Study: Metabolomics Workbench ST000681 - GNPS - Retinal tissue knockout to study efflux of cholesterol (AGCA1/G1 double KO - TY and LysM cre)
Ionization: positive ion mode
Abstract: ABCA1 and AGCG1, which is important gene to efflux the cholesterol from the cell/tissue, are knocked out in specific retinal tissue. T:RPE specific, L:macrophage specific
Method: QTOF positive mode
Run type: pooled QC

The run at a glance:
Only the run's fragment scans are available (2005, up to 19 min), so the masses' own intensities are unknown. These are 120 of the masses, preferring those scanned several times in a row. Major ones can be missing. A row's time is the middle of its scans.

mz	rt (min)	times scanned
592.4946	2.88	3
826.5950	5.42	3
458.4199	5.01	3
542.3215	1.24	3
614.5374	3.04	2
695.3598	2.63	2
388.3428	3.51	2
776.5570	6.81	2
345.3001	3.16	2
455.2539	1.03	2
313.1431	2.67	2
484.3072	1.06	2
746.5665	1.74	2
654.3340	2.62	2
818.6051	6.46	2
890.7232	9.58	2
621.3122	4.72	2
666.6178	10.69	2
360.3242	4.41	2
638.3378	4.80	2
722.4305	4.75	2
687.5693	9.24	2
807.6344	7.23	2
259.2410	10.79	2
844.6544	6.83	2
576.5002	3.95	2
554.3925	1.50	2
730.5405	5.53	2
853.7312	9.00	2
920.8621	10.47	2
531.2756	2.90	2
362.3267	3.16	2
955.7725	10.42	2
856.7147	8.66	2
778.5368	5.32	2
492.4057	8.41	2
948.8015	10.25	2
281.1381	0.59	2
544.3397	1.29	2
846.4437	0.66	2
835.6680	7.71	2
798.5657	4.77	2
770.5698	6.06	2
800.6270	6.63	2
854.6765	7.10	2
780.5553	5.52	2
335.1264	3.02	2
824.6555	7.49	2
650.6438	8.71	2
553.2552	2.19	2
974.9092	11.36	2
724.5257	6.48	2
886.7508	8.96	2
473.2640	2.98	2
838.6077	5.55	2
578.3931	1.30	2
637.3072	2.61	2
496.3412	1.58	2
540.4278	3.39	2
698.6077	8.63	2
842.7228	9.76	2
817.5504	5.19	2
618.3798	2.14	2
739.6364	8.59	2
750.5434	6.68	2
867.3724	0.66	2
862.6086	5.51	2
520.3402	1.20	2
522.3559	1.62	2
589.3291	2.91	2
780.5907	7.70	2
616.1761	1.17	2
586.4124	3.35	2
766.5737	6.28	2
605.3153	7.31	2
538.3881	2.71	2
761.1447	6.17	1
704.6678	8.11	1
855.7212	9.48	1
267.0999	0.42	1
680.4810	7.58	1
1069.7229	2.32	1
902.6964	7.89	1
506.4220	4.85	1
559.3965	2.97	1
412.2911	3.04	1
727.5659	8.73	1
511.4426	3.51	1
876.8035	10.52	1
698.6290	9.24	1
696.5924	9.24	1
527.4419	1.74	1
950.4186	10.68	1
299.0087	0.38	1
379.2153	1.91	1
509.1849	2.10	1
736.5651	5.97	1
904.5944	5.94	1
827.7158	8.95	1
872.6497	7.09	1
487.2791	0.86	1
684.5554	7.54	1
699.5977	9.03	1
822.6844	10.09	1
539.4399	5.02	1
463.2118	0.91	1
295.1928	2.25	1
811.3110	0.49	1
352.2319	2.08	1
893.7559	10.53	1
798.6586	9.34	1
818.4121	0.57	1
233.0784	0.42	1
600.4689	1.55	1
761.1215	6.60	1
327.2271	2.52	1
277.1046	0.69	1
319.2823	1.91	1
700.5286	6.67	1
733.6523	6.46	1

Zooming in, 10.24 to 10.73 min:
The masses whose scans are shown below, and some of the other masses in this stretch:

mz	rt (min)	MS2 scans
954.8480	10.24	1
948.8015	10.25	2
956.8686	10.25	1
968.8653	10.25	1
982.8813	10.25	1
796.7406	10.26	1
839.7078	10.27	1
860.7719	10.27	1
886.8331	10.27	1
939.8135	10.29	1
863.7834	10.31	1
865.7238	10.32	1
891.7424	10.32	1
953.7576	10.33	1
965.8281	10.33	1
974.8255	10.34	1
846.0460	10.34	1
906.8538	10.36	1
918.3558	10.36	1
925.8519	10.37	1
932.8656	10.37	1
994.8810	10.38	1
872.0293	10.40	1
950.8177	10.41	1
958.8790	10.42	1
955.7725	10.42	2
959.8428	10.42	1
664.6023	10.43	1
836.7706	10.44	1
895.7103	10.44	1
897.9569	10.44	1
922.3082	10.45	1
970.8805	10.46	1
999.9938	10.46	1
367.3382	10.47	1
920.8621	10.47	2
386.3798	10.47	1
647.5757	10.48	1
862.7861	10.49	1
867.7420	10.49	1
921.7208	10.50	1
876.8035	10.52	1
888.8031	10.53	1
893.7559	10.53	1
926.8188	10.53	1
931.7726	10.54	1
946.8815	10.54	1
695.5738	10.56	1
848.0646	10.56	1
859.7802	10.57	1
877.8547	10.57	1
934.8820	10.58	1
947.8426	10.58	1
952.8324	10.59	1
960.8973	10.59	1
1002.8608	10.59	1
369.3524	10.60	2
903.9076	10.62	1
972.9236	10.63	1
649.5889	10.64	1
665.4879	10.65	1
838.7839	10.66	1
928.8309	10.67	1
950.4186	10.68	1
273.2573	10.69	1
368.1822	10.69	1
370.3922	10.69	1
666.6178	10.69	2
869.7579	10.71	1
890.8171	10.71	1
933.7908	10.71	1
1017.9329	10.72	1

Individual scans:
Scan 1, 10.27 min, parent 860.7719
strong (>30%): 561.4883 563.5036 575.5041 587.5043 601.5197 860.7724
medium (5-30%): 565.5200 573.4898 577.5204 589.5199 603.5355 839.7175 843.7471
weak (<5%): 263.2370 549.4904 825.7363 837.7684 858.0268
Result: Level 3: TG 51:3 | C54H98O6 | [M+NH4]+. Only the total of carbons and double bonds is known.
Fragment ions: 263.2370 C18H31O+ | 549.4904 C35H65O4+ | 561.4883 C36H65O4+ | 563.5036 C36H67O4+ | 565.5200 C36H69O4+ | 573.4898 C37H65O4+ | 575.5041 C37H67O4+ | 577.5204 C37H69O4+ | 587.5043 C38H67O4+ | 589.5199 C38H69O4+ | 601.5197 C39H69O4+ | 603.5355 C39H71O4+ | 825.7363 C54H97O5+ (loss of H2O + NH3) | 843.7471 C54H99O6+ (loss of NH3) | 860.7724 C54H102NO6+ (precursor)

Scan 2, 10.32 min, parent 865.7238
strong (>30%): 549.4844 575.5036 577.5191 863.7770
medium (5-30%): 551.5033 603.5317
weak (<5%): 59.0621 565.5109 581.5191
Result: Elutes with scan 1, and together they fit one molecule, C54H98O6, as [M+NH4]+ there and [M+Na]+ here. The ion is then C54H98NaO6+.

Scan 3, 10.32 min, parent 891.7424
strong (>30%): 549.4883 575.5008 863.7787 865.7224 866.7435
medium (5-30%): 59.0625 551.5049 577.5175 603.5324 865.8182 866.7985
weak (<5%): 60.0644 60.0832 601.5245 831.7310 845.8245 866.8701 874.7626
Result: Ion formula C56H100NaO6+; adduct and structure open. (p = 0.96). Likely class: Glycerolipids. This ion alone may not settle the call.
Fragment ions: 551.5049 C35H67O4+

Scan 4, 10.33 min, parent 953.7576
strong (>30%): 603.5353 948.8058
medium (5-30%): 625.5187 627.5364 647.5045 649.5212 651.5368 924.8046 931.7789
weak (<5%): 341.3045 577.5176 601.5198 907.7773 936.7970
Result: Best ion formula, uncertain: C61H102NaO6+.

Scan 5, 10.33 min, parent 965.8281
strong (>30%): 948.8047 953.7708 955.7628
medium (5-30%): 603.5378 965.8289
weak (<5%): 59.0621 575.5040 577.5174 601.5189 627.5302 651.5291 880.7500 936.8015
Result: Ion formula C61H109N2O6+; adduct and structure open. This ion alone may not settle the call. Much of the strong signal is not assigned to this ion.

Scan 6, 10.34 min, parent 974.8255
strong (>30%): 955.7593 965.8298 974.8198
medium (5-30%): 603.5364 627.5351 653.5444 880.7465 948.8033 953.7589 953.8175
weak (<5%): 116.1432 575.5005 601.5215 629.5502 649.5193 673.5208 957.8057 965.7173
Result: Best ion formula, uncertain: C63H108NO6+. A better scan would help confirm this. Much of the strong signal is not assigned to this ion.

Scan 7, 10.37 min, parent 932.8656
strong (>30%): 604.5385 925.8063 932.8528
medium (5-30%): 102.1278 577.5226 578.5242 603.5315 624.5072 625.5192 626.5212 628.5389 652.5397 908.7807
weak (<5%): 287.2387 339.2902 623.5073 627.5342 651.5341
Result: Best ion formula, uncertain: C59H114NO6+. A better scan would help confirm this. Much of the strong signal is not assigned to this ion.

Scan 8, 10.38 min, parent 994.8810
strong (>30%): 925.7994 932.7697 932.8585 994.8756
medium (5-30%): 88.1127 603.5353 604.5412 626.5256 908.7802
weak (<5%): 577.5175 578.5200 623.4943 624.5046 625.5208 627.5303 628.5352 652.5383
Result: Best ion formula, uncertain: C64H116NO6+.

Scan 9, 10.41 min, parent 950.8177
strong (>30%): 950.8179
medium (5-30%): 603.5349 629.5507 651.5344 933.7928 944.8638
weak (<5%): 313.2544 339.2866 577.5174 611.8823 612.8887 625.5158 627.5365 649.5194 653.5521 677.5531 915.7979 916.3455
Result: [M+NH4]+ of TG 58:7, C61H104O6 (rule-based lipid annotation).
Fragment ions: 577.5174 C37H69O4+ | 603.5349 C39H71O4+ | 625.5158 C41H69O4+ | 627.5365 C41H71O4+ | 629.5507 C41H73O4+ | 649.5194 C43H69O4+ | 651.5344 C43H71O4+ | 653.5521 C43H73O4+ | 677.5531 C45H73O4+ | 933.7928 C61H105O6+ (loss of NH3) | 950.8179 C61H108NO6+ (precursor)

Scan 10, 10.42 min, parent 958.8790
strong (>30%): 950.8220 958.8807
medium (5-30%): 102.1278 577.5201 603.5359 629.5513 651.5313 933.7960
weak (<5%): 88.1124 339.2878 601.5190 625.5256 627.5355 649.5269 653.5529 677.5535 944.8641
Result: Best ion formula, uncertain: C61H116NO6+.

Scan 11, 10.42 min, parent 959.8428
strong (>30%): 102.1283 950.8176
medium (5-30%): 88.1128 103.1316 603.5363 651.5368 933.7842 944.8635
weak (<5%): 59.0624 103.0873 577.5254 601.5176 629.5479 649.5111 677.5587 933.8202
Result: Best ion formula, uncertain: C64H111O5+.

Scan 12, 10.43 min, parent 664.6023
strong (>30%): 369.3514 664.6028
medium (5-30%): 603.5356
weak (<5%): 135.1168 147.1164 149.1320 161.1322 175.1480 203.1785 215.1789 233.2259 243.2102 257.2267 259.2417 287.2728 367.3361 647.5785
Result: Fragments are those of a cholesteryl ester. Mass fits CE 18:3, C45H74O2, as [M+NH4]+.
Fragment ions: 147.1164 C11H15+ | 161.1322 C12H17+ | 243.2102 C18H27+ | 369.3514 C27H45+ | 603.5356 C42H69NO+• | 664.6028 C45H78NO2+ (precursor)

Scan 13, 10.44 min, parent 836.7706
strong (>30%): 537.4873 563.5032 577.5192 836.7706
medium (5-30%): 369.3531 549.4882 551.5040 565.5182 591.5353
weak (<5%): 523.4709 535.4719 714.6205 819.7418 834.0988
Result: Level 3: TG 49:1 | C52H98O6 | [M+NH4]+.
Fragment ions: 369.3531 C27H45+ | 535.4719 C34H63O4+ | 537.4873 C34H65O4+ | 549.4882 C35H65O4+ | 551.5040 C35H67O4+ | 563.5032 C36H67O4+ | 565.5182 C36H69O4+ | 577.5192 C37H69O4+ | 591.5353 C38H71O4+ | 836.7706 C52H102NO6+ (precursor)

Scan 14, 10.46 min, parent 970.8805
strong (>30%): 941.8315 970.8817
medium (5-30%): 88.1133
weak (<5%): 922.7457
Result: Best ion formula, uncertain: C62H116NO6+. A better scan would help confirm this.

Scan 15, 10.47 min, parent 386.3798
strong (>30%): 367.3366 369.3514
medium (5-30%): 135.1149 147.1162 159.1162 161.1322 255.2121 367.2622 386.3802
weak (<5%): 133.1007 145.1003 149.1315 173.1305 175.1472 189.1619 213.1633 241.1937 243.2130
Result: Best ion formula, uncertain: C27H48N+. (p = 0.68).
Fragment ions: 133.1007 C10H13+ | 145.1003 C11H13+ | 147.1162 C11H15+ | 149.1315 C11H17+ | 159.1162 C12H15+ | 161.1322 C12H17+ | 175.1472 C13H19+ | 369.3514 C27H45+ (loss of NH3) | 386.3802 C27H48N+ (precursor)

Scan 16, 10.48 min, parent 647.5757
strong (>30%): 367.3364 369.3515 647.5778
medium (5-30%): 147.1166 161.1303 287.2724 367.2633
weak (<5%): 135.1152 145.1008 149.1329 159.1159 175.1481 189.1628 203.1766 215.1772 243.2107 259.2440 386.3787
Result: Appears at about the same time as scan 12, and together they fit one molecule, C45H74O2, as [M+NH4]+ there and [M+H]+ here. Probably CE 18:3, C45H74O2, as [M+H]+. (p = 0.88).
Fragment ions: 147.1166 C11H15+ | 175.1481 C13H19+ | 287.2724 C21H35+ | 367.2633 C25H35O2+ | 367.3364 C27H43+ | 369.3515 C27H45+ | 647.5778 C45H75O2+ (precursor)

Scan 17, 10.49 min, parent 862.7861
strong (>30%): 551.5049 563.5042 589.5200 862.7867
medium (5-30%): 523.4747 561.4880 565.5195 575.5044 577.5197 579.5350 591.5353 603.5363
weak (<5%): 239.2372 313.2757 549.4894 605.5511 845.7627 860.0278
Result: Level 3: TG 51:2 | C54H100O6 | [M+NH4]+.
Fragment ions: 239.2372 C16H31O+ | 523.4747 C33H63O4+ | 549.4894 C35H65O4+ | 551.5049 C35H67O4+ | 561.4880 C36H65O4+ | 563.5042 C36H67O4+ | 565.5195 C36H69O4+ | 575.5044 C37H67O4+ | 577.5197 C37H69O4+ | 579.5350 C37H71O4+ | 589.5200 C38H69O4+ | 591.5353 C38H71O4+ | 603.5363 C39H71O4+ | 605.5511 C39H73O4+ | 845.7627 C54H101O6+ (loss of NH3) | 862.7867 C54H104NO6+ (precursor)

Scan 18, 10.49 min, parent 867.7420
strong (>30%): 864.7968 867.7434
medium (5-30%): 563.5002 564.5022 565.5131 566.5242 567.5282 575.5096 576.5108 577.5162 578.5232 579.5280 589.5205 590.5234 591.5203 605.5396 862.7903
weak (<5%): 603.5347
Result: Elutes with scan 17, and the two masses fit one molecule, C54H100O6, as [M+NH4]+ there and [M+Na]+ here. So this ion is probably C54H100NaO6+.

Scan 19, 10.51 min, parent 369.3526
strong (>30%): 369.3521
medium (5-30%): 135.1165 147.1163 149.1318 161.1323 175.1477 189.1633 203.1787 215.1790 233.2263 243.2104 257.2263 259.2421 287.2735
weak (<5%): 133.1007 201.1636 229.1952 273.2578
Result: Ion formula C27H45+; adduct and structure open. (p = 1.00). Likely class: Steroids and steroid derivatives.
Fragment ions: 133.1007 C10H13+ | 135.1165 C10H15+ | 147.1163 C11H15+ | 149.1318 C11H17+ | 161.1323 C12H17+ | 175.1477 C13H19+ (loss of C14H26) | 189.1633 C14H21+ (loss of C13H24) | 201.1636 C15H21+ (loss of C12H24) | 203.1787 C15H23+ (loss of C12H22) | 215.1790 C16H23+ (loss of C11H22) | 229.1952 C17H25+ (loss of C10H20) | 233.2263 C17H29+ (loss of C10H16) | 243.2104 C18H27+ (loss of C9H18) | 257.2263 C19H29+ (loss of C8H16) | 259.2421 C19H31+ (loss of C8H14) | 273.2578 C20H33+ (loss of C7H12) | 287.2735 C21H35+ (loss of C6H10) | 369.3521 C27H45+ (precursor)

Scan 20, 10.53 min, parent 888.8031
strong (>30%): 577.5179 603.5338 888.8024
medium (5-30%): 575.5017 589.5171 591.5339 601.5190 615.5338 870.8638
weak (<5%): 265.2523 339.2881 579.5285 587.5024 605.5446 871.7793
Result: Lipid: TG 53:3 (C56H102O6, [M+NH4]+).
Fragment ions: 575.5017 C37H67O4+ | 577.5179 C37H69O4+ | 589.5171 C38H69O4+ | 591.5339 C38H71O4+ | 601.5190 C39H69O4+ | 603.5338 C39H71O4+ | 615.5338 C40H71O4+ | 871.7793 C56H103O6+ (loss of NH3) | 888.8024 C56H106NO6+ (precursor)

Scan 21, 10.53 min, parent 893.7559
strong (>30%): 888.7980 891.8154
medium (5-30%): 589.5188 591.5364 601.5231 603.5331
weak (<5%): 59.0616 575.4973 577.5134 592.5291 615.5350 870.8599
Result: Comes out with scan 20, and together they fit one molecule, C56H102O6, as [M+NH4]+ there and [M+Na]+ here. So this ion is probably C56H102NaO6+.

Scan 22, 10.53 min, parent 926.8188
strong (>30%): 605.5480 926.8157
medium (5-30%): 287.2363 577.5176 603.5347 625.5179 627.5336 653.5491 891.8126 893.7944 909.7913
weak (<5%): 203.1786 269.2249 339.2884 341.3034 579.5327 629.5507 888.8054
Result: [M+NH4]+ of TG 56:5, C59H104O6 (rule-based lipid annotation).
Fragment ions: 203.1786 C15H23+ | 269.2249 C20H29+ | 287.2363 C20H31O+ | 339.2884 C21H39O3+ | 341.3034 C21H41O3+ | 577.5176 C37H69O4+ | 579.5327 C37H71O4+ | 603.5347 C39H71O4+ | 605.5480 C39H73O4+ | 625.5179 C41H69O4+ | 627.5336 C41H71O4+ | 629.5507 C41H73O4+ | 653.5491 C43H73O4+ | 888.8054 C56H106NO6+ (loss of C3H2) | 909.7913 C59H105O6+ (loss of NH3) | 926.8157 C59H108NO6+ (precursor)

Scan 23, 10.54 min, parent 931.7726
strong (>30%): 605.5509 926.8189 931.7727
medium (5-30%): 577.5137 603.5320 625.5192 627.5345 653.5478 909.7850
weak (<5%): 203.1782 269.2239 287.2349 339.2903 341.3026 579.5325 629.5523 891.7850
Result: Elutes with scan 22, and the two masses fit one molecule, C59H104O6, as [M+NH4]+ there and [M+Na]+ here. So this ion is probably C59H104NaO6+.
Fragment ions: 339.2903 C21H39O3+ | 341.3026 C21H41O3+ | 577.5137 C35H70NaO4+ | 931.7727 C59H104NaO6+ (precursor)

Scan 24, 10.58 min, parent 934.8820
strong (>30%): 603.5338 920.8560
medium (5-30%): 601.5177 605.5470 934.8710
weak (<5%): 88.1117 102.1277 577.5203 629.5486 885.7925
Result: Ion formula C59H116NO6+; adduct and structure open.

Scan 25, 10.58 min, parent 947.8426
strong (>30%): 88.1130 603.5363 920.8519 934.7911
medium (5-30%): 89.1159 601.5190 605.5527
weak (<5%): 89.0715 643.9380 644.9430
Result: Best ion formula, uncertain: C63H111O5+.

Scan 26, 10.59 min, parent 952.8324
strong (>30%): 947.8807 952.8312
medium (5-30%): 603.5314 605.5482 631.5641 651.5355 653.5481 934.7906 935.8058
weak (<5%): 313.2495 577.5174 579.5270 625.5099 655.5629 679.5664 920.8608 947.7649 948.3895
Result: Ion formula C61H110NO6+; adduct and structure open.

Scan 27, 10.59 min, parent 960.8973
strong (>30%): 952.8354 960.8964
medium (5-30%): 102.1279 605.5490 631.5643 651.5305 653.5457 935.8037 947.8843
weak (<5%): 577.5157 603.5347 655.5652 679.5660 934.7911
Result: Best ion formula, uncertain: C61H118NO6+. Much of the strong signal is not assigned to this ion.

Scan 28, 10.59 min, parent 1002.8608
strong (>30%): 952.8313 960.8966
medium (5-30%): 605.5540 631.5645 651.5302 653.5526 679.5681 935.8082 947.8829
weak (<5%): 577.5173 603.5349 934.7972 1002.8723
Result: Best ion formula, uncertain: C60H117NNaO8+. This ion alone may not settle the call. (p = 0.51)

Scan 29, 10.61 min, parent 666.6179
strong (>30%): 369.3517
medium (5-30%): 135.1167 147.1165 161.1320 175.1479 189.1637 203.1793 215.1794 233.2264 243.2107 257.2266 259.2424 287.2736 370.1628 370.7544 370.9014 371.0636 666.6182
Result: Lipid: CE 18:2 (C45H76O2, [M+NH4]+).
Fragment ions: 135.1167 C10H15+ | 147.1165 C11H15+ | 161.1320 C12H17+ | 175.1479 C13H19+ | 189.1637 C14H21+ | 203.1793 C15H23+ | 215.1794 C16H23+ | 233.2264 C17H29+ | 243.2107 C18H27+ | 257.2266 C19H29+ | 259.2424 C19H31+ | 287.2736 C21H35+ | 369.3517 C27H45+ | 666.6182 C45H80NO2+ (precursor)

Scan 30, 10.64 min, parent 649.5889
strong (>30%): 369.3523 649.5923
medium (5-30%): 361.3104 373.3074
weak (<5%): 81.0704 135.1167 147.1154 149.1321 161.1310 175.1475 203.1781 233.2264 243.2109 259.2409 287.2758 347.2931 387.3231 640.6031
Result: Elutes with scan 29, and together they fit one molecule, C45H76O2, as [M+NH4]+ there and [M+H]+ here. A weak lead: CE 18:2, C45H76O2, [M+H]+. (p = 0.56).
Fragment ions: 81.0704 C6H9+ | 243.2109 C18H27+ | 361.3104 C24H41O2+ | 369.3523 C27H45+ | 373.3074 C25H41O2+ | 649.5923 C45H77O2+ (precursor)

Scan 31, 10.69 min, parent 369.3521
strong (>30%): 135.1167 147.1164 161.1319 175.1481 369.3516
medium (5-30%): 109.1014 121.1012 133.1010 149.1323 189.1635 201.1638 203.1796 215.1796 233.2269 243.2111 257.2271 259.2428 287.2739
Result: Ion formula C27H45+; adduct and structure open. (p = 1.00). Likely class: Steroids and steroid derivatives.
Fragment ions: 109.1014 C8H13+ | 121.1012 C9H13+ | 133.1010 C10H13+ | 135.1167 C10H15+ | 147.1164 C11H15+ | 149.1323 C11H17+ | 161.1319 C12H17+ | 175.1481 C13H19+ (loss of C14H26) | 189.1635 C14H21+ (loss of C13H24) | 201.1638 C15H21+ (loss of C12H24) | 203.1796 C15H23+ (loss of C12H22) | 215.1796 C16H23+ (loss of C11H22) | 233.2269 C17H29+ (loss of C10H16) | 243.2111 C18H27+ (loss of C9H18) | 257.2271 C19H29+ (loss of C8H16) | 259.2428 C19H31+ (loss of C8H14) | 287.2739 C21H35+ (loss of C6H10) | 369.3516 C27H45+ (precursor)

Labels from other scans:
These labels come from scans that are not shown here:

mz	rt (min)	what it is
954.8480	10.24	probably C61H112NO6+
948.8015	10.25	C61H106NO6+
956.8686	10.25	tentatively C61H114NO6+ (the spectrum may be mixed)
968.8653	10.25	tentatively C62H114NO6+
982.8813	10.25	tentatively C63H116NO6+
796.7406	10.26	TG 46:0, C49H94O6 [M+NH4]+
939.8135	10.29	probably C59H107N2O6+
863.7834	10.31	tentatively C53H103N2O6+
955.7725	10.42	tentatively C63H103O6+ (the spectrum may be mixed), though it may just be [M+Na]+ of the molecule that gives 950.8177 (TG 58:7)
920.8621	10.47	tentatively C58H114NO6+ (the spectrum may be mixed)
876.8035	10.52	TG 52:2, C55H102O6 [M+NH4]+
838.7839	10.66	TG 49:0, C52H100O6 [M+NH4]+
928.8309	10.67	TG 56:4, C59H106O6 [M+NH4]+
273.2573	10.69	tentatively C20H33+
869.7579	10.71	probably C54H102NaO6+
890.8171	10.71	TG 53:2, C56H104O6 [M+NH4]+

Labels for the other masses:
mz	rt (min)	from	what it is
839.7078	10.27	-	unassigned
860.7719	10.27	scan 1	TG 51:3, C54H98O6 [M+NH4]+
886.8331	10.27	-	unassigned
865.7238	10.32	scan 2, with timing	probably [M+Na]+ of the molecule that gives 860.7719 (TG 51:3)
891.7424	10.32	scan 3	probably C56H100NaO6+
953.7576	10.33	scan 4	tentatively C61H102NaO6+
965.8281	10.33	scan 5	probably C61H109N2O6+ (the spectrum may be mixed)
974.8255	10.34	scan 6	tentatively C63H108NO6+ (the spectrum may be mixed)
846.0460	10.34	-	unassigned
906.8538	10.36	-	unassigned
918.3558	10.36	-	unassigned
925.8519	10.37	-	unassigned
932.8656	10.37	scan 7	tentatively C59H114NO6+ (the spectrum may be mixed)
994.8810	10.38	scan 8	tentatively C64H116NO6+
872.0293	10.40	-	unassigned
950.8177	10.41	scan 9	TG 58:7, C61H104O6 [M+NH4]+
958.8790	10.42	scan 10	tentatively C61H116NO6+
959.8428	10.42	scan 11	tentatively C64H111O5+
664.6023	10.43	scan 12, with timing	probably [M+NH4]+ of the molecule that gives 647.5757 (likely CE 18:3)
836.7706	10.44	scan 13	TG 49:1, C52H98O6 [M+NH4]+
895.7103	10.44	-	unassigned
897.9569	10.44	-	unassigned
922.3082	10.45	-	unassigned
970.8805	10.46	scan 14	tentatively C62H116NO6+
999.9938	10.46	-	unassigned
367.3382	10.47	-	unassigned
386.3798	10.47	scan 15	tentatively C27H48N+
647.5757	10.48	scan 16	likely CE 18:3, C45H74O2 [M+H]+
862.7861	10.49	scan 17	TG 51:2, C54H100O6 [M+NH4]+
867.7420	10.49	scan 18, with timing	probably [M+Na]+ of the molecule that gives 862.7861 (TG 51:2)
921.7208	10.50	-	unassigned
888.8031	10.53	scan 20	TG 53:3, C56H102O6 [M+NH4]+
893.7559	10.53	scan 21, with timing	probably [M+Na]+ of the molecule that gives 888.8031 (TG 53:3)
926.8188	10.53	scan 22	TG 56:5, C59H104O6 [M+NH4]+
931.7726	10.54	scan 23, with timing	probably [M+Na]+ of the molecule that gives 926.8188 (TG 56:5)
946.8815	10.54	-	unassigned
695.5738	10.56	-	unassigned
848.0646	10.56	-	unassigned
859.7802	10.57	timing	probably [M+H]+ of the molecule that gives 876.8035 (TG 52:2)
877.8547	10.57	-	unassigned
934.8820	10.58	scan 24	probably C59H116NO6+
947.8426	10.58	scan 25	tentatively C63H111O5+
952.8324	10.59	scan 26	probably C61H110NO6+
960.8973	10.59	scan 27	tentatively C61H118NO6+ (the spectrum may be mixed)
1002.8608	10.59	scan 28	tentatively C60H117NNaO8+
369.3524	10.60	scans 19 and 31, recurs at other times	C27H45+ (perhaps background, or a peak's tail)
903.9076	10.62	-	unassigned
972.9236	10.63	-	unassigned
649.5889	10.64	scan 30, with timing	probably [M+H]+ of the molecule that gives 666.6178 (CE 18:2)
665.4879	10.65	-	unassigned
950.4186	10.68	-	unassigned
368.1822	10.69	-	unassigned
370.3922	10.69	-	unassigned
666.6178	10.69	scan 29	CE 18:2, C45H76O2 [M+NH4]+
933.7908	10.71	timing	probably [M+Na]+ of the molecule that gives 928.8309 (TG 56:4)
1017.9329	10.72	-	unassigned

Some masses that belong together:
- At 10.27 min, 2 masses probably come from one molecule, TG 51:3 (C54H98O6): 860.7719 [M+NH4]+ and 865.7238 [M+Na]+.
- At 10.48 min, 2 masses probably come from one molecule, likely CE 18:3 (C45H74O2): 647.5757 [M+H]+ and 664.6023 [M+NH4]+.
- At 10.49 min, 2 masses probably come from one molecule, TG 51:2 (C54H100O6): 862.7861 [M+NH4]+ and 867.7420 [M+Na]+.
- At 10.52 min, 2 masses probably come from one molecule, TG 52:2 (C55H102O6): 876.8035 [M+NH4]+ and 859.7802 [M+H]+.
- At 10.53 min, 2 masses probably come from one molecule, TG 53:3 (C56H102O6): 888.8031 [M+NH4]+ and 893.7559 [M+Na]+.
- At 10.53 min, 2 masses probably come from one molecule, TG 56:5 (C59H104O6): 926.8188 [M+NH4]+ and 931.7726 [M+Na]+.
- At 10.67 min, 2 masses probably come from one molecule, TG 56:4 (C59H106O6): 928.8309 [M+NH4]+ and 933.7908 [M+Na]+.
- At 10.69 min, 2 masses probably come from one molecule, CE 18:2 (C45H76O2): 666.6178 [M+NH4]+ and 649.5889 [M+H]+.